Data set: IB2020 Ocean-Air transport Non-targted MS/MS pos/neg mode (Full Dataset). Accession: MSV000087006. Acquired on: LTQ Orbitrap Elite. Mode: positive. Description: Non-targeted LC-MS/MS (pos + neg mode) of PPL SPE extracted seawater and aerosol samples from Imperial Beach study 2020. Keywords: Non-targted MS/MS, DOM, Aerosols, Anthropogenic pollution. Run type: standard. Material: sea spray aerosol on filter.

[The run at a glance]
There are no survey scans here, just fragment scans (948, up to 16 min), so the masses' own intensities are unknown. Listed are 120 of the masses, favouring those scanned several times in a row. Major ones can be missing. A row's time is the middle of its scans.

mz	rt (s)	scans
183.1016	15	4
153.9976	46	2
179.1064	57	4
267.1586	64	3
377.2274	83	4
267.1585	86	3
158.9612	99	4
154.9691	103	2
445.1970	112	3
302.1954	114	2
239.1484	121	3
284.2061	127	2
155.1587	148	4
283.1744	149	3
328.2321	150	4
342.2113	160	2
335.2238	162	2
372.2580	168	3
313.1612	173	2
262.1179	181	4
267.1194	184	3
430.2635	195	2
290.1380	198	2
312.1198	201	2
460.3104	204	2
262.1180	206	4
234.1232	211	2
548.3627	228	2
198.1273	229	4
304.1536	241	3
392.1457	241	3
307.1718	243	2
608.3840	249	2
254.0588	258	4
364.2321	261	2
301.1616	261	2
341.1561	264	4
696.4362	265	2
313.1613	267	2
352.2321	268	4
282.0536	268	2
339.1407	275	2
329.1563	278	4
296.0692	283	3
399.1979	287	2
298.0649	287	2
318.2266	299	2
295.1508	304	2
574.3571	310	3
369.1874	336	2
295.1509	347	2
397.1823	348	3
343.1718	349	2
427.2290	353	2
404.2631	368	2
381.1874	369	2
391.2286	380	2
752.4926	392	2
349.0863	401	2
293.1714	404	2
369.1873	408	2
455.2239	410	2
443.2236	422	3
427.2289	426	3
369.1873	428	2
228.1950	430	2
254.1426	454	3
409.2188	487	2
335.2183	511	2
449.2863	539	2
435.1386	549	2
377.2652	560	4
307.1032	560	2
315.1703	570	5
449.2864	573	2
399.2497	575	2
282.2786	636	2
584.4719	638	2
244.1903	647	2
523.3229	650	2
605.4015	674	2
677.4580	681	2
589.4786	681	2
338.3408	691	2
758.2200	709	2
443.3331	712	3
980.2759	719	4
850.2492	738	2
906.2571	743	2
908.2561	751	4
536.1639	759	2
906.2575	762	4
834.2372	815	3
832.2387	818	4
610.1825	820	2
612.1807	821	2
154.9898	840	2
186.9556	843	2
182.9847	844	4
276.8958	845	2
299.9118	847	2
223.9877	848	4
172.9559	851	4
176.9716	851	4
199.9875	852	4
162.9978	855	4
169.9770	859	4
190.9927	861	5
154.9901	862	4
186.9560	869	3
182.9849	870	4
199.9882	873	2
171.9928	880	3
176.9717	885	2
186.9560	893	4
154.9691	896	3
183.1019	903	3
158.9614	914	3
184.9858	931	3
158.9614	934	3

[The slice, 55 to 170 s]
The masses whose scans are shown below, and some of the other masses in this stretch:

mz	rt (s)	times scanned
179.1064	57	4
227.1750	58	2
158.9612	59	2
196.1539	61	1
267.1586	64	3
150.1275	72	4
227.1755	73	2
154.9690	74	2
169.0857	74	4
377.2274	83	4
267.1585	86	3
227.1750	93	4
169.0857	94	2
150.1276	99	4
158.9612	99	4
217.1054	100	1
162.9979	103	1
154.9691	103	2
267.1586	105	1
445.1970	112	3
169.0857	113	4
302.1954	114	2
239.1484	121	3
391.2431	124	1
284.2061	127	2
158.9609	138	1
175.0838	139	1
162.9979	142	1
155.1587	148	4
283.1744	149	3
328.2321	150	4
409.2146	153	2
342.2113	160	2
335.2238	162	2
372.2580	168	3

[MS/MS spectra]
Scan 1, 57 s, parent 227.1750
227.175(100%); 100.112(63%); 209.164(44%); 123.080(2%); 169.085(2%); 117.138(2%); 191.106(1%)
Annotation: The ion is C12H23N2O2+.
Peaks: 100.112: C6H14N+; 209.164: C12H21N2O+; 227.175: C12H23N2O2+ (precursor)

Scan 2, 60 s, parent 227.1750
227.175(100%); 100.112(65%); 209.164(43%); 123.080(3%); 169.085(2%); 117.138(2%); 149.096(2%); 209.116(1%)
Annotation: The ion is C12H23N2O2+.
Peaks: 100.112: C6H14N+; 123.080: C8H11O+; 209.164: C12H21N2O+; 227.175: C12H23N2O2+ (precursor)

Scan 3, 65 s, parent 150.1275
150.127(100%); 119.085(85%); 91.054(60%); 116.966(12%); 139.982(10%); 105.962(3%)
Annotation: The ion is C10H16N+. Class: Benzene and substituted derivatives.
Peaks: 91.054: C7H7+; 119.085: C9H11+; 150.127: C10H16N+ (precursor)

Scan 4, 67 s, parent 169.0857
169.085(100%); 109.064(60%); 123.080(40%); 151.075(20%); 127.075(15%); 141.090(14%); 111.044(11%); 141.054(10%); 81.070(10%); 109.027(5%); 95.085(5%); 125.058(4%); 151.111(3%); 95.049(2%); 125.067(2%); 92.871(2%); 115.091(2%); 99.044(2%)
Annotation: The ion is C9H13O3+.
Peaks: 81.070: C6H9+; 95.085: C7H11+; 109.027: C6H5O2+; 109.064: C7H9O+; 111.044: C6H7O2+; 123.080: C8H11O+; 127.075: C7H11O2+; 141.054: C7H9O3+; 141.090: C8H13O2+; 151.075: C9H11O2+; 169.085: C9H13O3+ (precursor)

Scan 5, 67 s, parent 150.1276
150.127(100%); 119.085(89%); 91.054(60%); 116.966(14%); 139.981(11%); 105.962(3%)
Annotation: The ion is C10H16N+. Class: Benzene and substituted derivatives.
Peaks: 91.054: C7H7+; 119.085: C9H11+; 150.127: C10H16N+ (precursor)

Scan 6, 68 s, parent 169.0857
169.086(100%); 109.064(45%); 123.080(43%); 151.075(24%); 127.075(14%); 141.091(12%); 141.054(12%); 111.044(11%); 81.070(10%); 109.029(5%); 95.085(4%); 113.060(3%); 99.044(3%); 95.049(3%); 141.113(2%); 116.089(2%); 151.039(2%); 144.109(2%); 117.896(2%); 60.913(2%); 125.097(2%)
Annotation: The ion is C9H13O3+.
Peaks: 81.070: C6H9+; 95.049: C6H7O+; 95.085: C7H11+; 99.044: C5H7O2+; 109.029: C6H5O2+; 109.064: C7H9O+; 111.044: C6H7O2+; 113.060: C6H9O2+; 123.080: C8H11O+; 127.075: C7H11O2+; 141.054: C7H9O3+; 141.091: C8H13O2+; 151.075: C9H11O2+; 169.086: C9H13O3+ (precursor)

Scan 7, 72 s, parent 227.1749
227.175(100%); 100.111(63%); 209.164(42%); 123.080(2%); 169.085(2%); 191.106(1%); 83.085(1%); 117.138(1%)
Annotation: The ion is C12H23N2O2+.
Peaks: 100.111: C6H14N+; 209.164: C12H21N2O+; 227.175: C12H23N2O2+ (precursor)

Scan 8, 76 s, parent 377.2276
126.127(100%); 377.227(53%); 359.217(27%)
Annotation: C17H33N2O7+; most likely C17H32N2O7 as [M+H]+. No structure assigned. Class: Carboxylic acids and derivatives.
Possible structures for C17H32N2O7 [M+H]+ (probability): CCCC1CC(C(=O)NC(C(C)O)C2OC(O)C(O)C(O)C2O)N(C)C1, p=0.11; something else, p=0.89
Peaks: 126.127: C8H16N+; 359.217: C17H31N2O6+; 377.227: C17H33N2O7+ (precursor)

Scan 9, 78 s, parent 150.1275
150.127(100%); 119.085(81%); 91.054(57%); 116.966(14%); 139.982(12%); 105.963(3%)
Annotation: The ion is C10H16N+. Class: Benzene and substituted derivatives.
Peaks: 91.054: C7H7+; 119.085: C9H11+; 150.127: C10H16N+ (precursor)

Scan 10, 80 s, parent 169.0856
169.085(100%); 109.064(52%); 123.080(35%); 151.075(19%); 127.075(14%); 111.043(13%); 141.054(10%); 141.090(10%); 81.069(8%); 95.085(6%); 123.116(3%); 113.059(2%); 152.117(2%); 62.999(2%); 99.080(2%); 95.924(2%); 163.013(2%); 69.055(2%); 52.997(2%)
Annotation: The ion is C9H13O3+.
Peaks: 81.069: C6H9+; 95.085: C7H11+; 109.064: C7H9O+; 111.043: C6H7O2+; 113.059: C6H9O2+; 123.080: C8H11O+; 127.075: C7H11O2+; 141.054: C7H9O3+; 141.090: C8H13O2+; 151.075: C9H11O2+; 169.085: C9H13O3+ (precursor)

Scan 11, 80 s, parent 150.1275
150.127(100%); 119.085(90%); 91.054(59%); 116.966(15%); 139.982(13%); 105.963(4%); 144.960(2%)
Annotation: The ion is C10H16N+. Class: Benzene and substituted derivatives.
Peaks: 91.054: C7H7+; 119.085: C9H11+; 150.127: C10H16N+ (precursor)

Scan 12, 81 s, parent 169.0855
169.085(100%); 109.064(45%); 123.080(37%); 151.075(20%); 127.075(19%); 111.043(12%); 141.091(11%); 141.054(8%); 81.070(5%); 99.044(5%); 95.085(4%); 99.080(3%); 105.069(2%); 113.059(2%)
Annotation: The ion is C9H13O3+.
Peaks: 81.070: C6H9+; 95.085: C7H11+; 99.044: C5H7O2+; 99.080: C6H11O+; 105.069: C8H9+; 109.064: C7H9O+; 111.043: C6H7O2+; 113.059: C6H9O2+; 123.080: C8H11O+; 127.075: C7H11O2+; 141.054: C7H9O3+; 141.091: C8H13O2+; 151.075: C9H11O2+; 169.085: C9H13O3+ (precursor)

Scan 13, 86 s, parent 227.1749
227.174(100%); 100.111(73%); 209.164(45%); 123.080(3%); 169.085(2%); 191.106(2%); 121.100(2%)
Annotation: The ion is C12H23N2O2+.
Peaks: 100.111: C6H14N+; 209.164: C12H21N2O+; 227.174: C12H23N2O2+ (precursor)

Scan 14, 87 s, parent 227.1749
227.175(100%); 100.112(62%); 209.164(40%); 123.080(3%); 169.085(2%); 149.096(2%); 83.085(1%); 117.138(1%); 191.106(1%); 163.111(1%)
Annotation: The ion is C12H23N2O2+.
Peaks: 100.112: C6H14N+; 123.080: C8H11O+; 209.164: C12H21N2O+; 227.175: C12H23N2O2+ (precursor)

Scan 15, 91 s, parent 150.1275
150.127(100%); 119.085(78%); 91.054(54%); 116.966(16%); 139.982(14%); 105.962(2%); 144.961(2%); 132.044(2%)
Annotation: The ion is C10H16N+. Class: Benzene and substituted derivatives.
Peaks: 91.054: C7H7+; 119.085: C9H11+; 150.127: C10H16N+ (precursor)

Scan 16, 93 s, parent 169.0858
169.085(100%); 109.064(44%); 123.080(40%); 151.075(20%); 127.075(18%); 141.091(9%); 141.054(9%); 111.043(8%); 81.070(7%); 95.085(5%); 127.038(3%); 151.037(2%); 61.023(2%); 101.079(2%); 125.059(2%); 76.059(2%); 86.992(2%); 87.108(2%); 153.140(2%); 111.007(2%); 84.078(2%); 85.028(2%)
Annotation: The ion is C9H13O3+.
Peaks: 81.070: C6H9+; 95.085: C7H11+; 109.064: C7H9O+; 111.007: C5H3O3+; 111.043: C6H7O2+; 123.080: C8H11O+; 125.059: C7H9O2+; 127.038: C6H7O3+; 127.075: C7H11O2+; 141.054: C7H9O3+; 141.091: C8H13O2+; 151.075: C9H11O2+; 169.085: C9H13O3+ (precursor)

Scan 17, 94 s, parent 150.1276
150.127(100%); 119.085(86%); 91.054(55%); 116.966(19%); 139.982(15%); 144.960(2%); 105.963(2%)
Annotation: The ion is C10H16N+. Class: Benzene and substituted derivatives.
Peaks: 91.054: C7H7+; 119.085: C9H11+; 150.127: C10H16N+ (precursor)

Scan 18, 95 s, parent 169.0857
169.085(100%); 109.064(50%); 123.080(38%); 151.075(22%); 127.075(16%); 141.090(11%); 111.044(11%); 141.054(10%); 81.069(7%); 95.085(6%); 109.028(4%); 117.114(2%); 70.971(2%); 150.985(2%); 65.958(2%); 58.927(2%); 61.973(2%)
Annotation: The ion is C9H13O3+.
Peaks: 81.069: C6H9+; 95.085: C7H11+; 109.028: C6H5O2+; 109.064: C7H9O+; 111.044: C6H7O2+; 123.080: C8H11O+; 127.075: C7H11O2+; 141.054: C7H9O3+; 141.090: C8H13O2+; 151.075: C9H11O2+; 169.085: C9H13O3+ (precursor)

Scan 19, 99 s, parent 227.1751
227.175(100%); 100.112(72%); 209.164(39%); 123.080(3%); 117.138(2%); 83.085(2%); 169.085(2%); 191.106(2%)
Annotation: The ion is C12H23N2O2+.
Peaks: 100.112: C6H14N+; 123.080: C8H11O+; 209.164: C12H21N2O+; 227.175: C12H23N2O2+ (precursor)

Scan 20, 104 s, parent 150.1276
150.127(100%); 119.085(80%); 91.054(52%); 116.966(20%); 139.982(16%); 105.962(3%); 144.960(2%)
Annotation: The ion is C10H16N+. Class: Benzene and substituted derivatives.
Peaks: 91.054: C7H7+; 119.085: C9H11+; 150.127: C10H16N+ (precursor)

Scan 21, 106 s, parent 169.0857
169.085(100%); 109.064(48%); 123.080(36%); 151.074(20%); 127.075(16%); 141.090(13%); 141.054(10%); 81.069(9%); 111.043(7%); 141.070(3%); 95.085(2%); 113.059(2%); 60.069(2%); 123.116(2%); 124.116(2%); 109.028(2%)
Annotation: The ion is C9H13O3+.
Peaks: 81.069: C6H9+; 95.085: C7H11+; 109.028: C6H5O2+; 109.064: C7H9O+; 111.043: C6H7O2+; 113.059: C6H9O2+; 123.080: C8H11O+; 127.075: C7H11O2+; 141.054: C7H9O3+; 141.090: C8H13O2+; 151.074: C9H11O2+; 169.085: C9H13O3+ (precursor)

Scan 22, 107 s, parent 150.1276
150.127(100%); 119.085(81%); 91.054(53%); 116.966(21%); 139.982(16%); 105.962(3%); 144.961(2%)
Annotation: The ion is C10H16N+. Class: Benzene and substituted derivatives.
Peaks: 91.054: C7H7+; 119.085: C9H11+; 150.127: C10H16N+ (precursor)

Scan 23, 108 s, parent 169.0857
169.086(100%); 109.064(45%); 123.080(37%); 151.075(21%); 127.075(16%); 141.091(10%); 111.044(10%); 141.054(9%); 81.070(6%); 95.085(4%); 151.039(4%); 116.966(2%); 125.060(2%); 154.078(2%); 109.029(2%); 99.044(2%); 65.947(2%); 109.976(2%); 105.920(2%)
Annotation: The ion is C9H13O3+.
Peaks: 81.070: C6H9+; 95.085: C7H11+; 99.044: C5H7O2+; 109.029: C6H5O2+; 109.064: C7H9O+; 111.044: C6H7O2+; 123.080: C8H11O+; 125.060: C7H9O2+; 127.075: C7H11O2+; 141.054: C7H9O3+; 141.091: C8H13O2+; 151.075: C9H11O2+; 169.086: C9H13O3+ (precursor)

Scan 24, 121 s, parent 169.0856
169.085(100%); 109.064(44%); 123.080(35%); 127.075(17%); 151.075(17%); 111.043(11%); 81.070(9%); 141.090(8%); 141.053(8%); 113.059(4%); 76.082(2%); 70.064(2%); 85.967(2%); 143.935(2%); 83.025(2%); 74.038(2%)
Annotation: C9H13O3+; most likely C9H12O3 as [M+H]+. No structure assigned.
Possible structures for C9H12O3 [M+H]+ (probability): 3-methyl-2-(3-oxobutyl)-2H-furan-5-one, CC(=O)CCC1OC(=O)C=C1C, p=0.13; 3,5-dimethyl-5-(2-oxopropyl)furan-2-one, CC(=O)CC1(C)C=C(C)C(=O)O1, p=0.04; 8-oxaspiro[4.5]decane-7,9-dione, O=C1CC2(CCCC2)CC(=O)O1, p=0.03; something else, p=0.80
Peaks: 81.070: C6H9+; 109.064: C7H9O+; 111.043: C6H7O2+; 113.059: C6H9O2+; 123.080: C8H11O+; 127.075: C7H11O2+; 141.053: C7H9O3+; 141.090: C8H13O2+; 151.075: C9H11O2+; 169.085: C9H13O3+ (precursor)

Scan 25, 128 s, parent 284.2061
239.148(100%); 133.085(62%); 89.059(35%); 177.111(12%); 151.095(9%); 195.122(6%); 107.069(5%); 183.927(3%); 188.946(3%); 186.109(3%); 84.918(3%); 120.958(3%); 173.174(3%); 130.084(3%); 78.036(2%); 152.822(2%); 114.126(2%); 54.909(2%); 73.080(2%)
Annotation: C12H30NO6+; most likely C12H26O6 as [M+NH4]+. No structure assigned. Class: Organooxygen compounds.
Possible structures for C12H26O6 [M+NH4]+ (probability): 3,6,9,12,15-Pentaoxaheptadecan-1-ol, CCOCCOCCOCCOCCOCCO, p=0.51; something else, p=0.49
Peaks: 89.059: C4H9O2+; 107.069: C4H11O3+; 133.085: C6H13O3+; 151.095: C6H15O4+; 195.122: C8H19O5+; 239.148: C10H23O6+

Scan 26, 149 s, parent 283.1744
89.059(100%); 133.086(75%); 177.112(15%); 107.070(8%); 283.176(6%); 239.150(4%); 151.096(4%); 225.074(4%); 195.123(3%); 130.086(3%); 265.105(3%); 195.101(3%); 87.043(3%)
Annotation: Neutral formula C12H26O7 ([M+H]+); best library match Hexaethylene glycol, SMILES OCCOCCOCCOCCOCCOCCO. Isomers are not excluded. Compound class: Organooxygen compounds.
Peaks: 87.043: C4H7O2+; 89.059: C4H9O2+ (piece *CCOCCO); 133.086: C6H13O3+ (piece *CCOCCOCCO); 151.096: C6H15O4+ (piece *OCCOCCOCCO); 177.112: C8H17O4+ (piece *CCOCCOCCOCCO); 195.123: C8H19O5+ (piece *OCCOCCOCCOCCO); 283.176: C12H27O7+ (precursor)

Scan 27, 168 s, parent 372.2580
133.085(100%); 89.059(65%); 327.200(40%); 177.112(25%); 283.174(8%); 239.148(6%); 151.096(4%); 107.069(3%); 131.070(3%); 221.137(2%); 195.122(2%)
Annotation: C16H38NO8+; most likely C16H34O8 as [M+NH4]+. No structure assigned. Class: Organooxygen compounds.
Possible structures for C16H34O8 [M+NH4]+ (probability): CCOCCOCCOCCOCCOCCOCCOCCO, p=0.20; something else, p=0.80
Peaks: 89.059: C4H9O2+; 133.085: C6H13O3+; 177.112: C8H17O4+; 239.148: C10H23O6+; 283.174: C12H27O7+; 327.200: C14H31O8+

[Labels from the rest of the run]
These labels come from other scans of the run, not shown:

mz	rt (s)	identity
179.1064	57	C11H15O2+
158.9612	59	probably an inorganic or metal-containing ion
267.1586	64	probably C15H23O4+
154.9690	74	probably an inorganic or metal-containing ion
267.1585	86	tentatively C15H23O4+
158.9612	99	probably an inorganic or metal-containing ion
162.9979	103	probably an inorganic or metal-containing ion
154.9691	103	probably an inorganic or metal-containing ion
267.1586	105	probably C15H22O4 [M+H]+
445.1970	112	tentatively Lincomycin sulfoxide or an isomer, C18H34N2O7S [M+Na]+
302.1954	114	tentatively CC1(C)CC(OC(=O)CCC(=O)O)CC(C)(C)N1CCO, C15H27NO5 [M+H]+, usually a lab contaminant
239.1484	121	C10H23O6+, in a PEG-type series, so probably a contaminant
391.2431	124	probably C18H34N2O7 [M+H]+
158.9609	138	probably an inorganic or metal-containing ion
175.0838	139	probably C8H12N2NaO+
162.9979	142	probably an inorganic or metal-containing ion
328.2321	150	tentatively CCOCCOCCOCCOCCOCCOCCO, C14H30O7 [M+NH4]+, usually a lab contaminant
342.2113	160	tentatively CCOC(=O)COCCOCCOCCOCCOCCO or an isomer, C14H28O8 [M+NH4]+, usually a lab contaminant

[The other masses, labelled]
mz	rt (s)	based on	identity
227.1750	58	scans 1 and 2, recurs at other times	C12H23N2O2+ (perhaps background, or a peak's tail)
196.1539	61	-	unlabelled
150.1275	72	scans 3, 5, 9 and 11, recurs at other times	C10H16N+ (perhaps background, or a peak's tail)
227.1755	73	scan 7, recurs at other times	C12H23N2O2+ (perhaps background, or a peak's tail)
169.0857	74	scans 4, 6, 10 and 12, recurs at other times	C9H13O3+ (perhaps background, or a peak's tail)
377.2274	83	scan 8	probably C17H32N2O7 [M+H]+
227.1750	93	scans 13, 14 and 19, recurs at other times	C12H23N2O2+ (perhaps background, or a peak's tail)
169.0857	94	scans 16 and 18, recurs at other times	C9H13O3+ (perhaps background, or a peak's tail)
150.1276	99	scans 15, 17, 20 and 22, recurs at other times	C10H16N+ (perhaps background, or a peak's tail)
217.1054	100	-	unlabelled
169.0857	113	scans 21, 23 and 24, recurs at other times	probably C9H12O3 [M+H]+ (perhaps background, or a peak's tail)
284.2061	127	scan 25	probably C12H26O6 [M+NH4]+, in a PEG-type series, so probably a contaminant
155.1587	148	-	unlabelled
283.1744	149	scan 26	putatively Hexaethylene glycol, C12H26O7 [M+H]+, usually a lab contaminant
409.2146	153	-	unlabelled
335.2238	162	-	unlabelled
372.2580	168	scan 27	probably C16H34O8 [M+NH4]+, in a PEG-type series, so probably a contaminant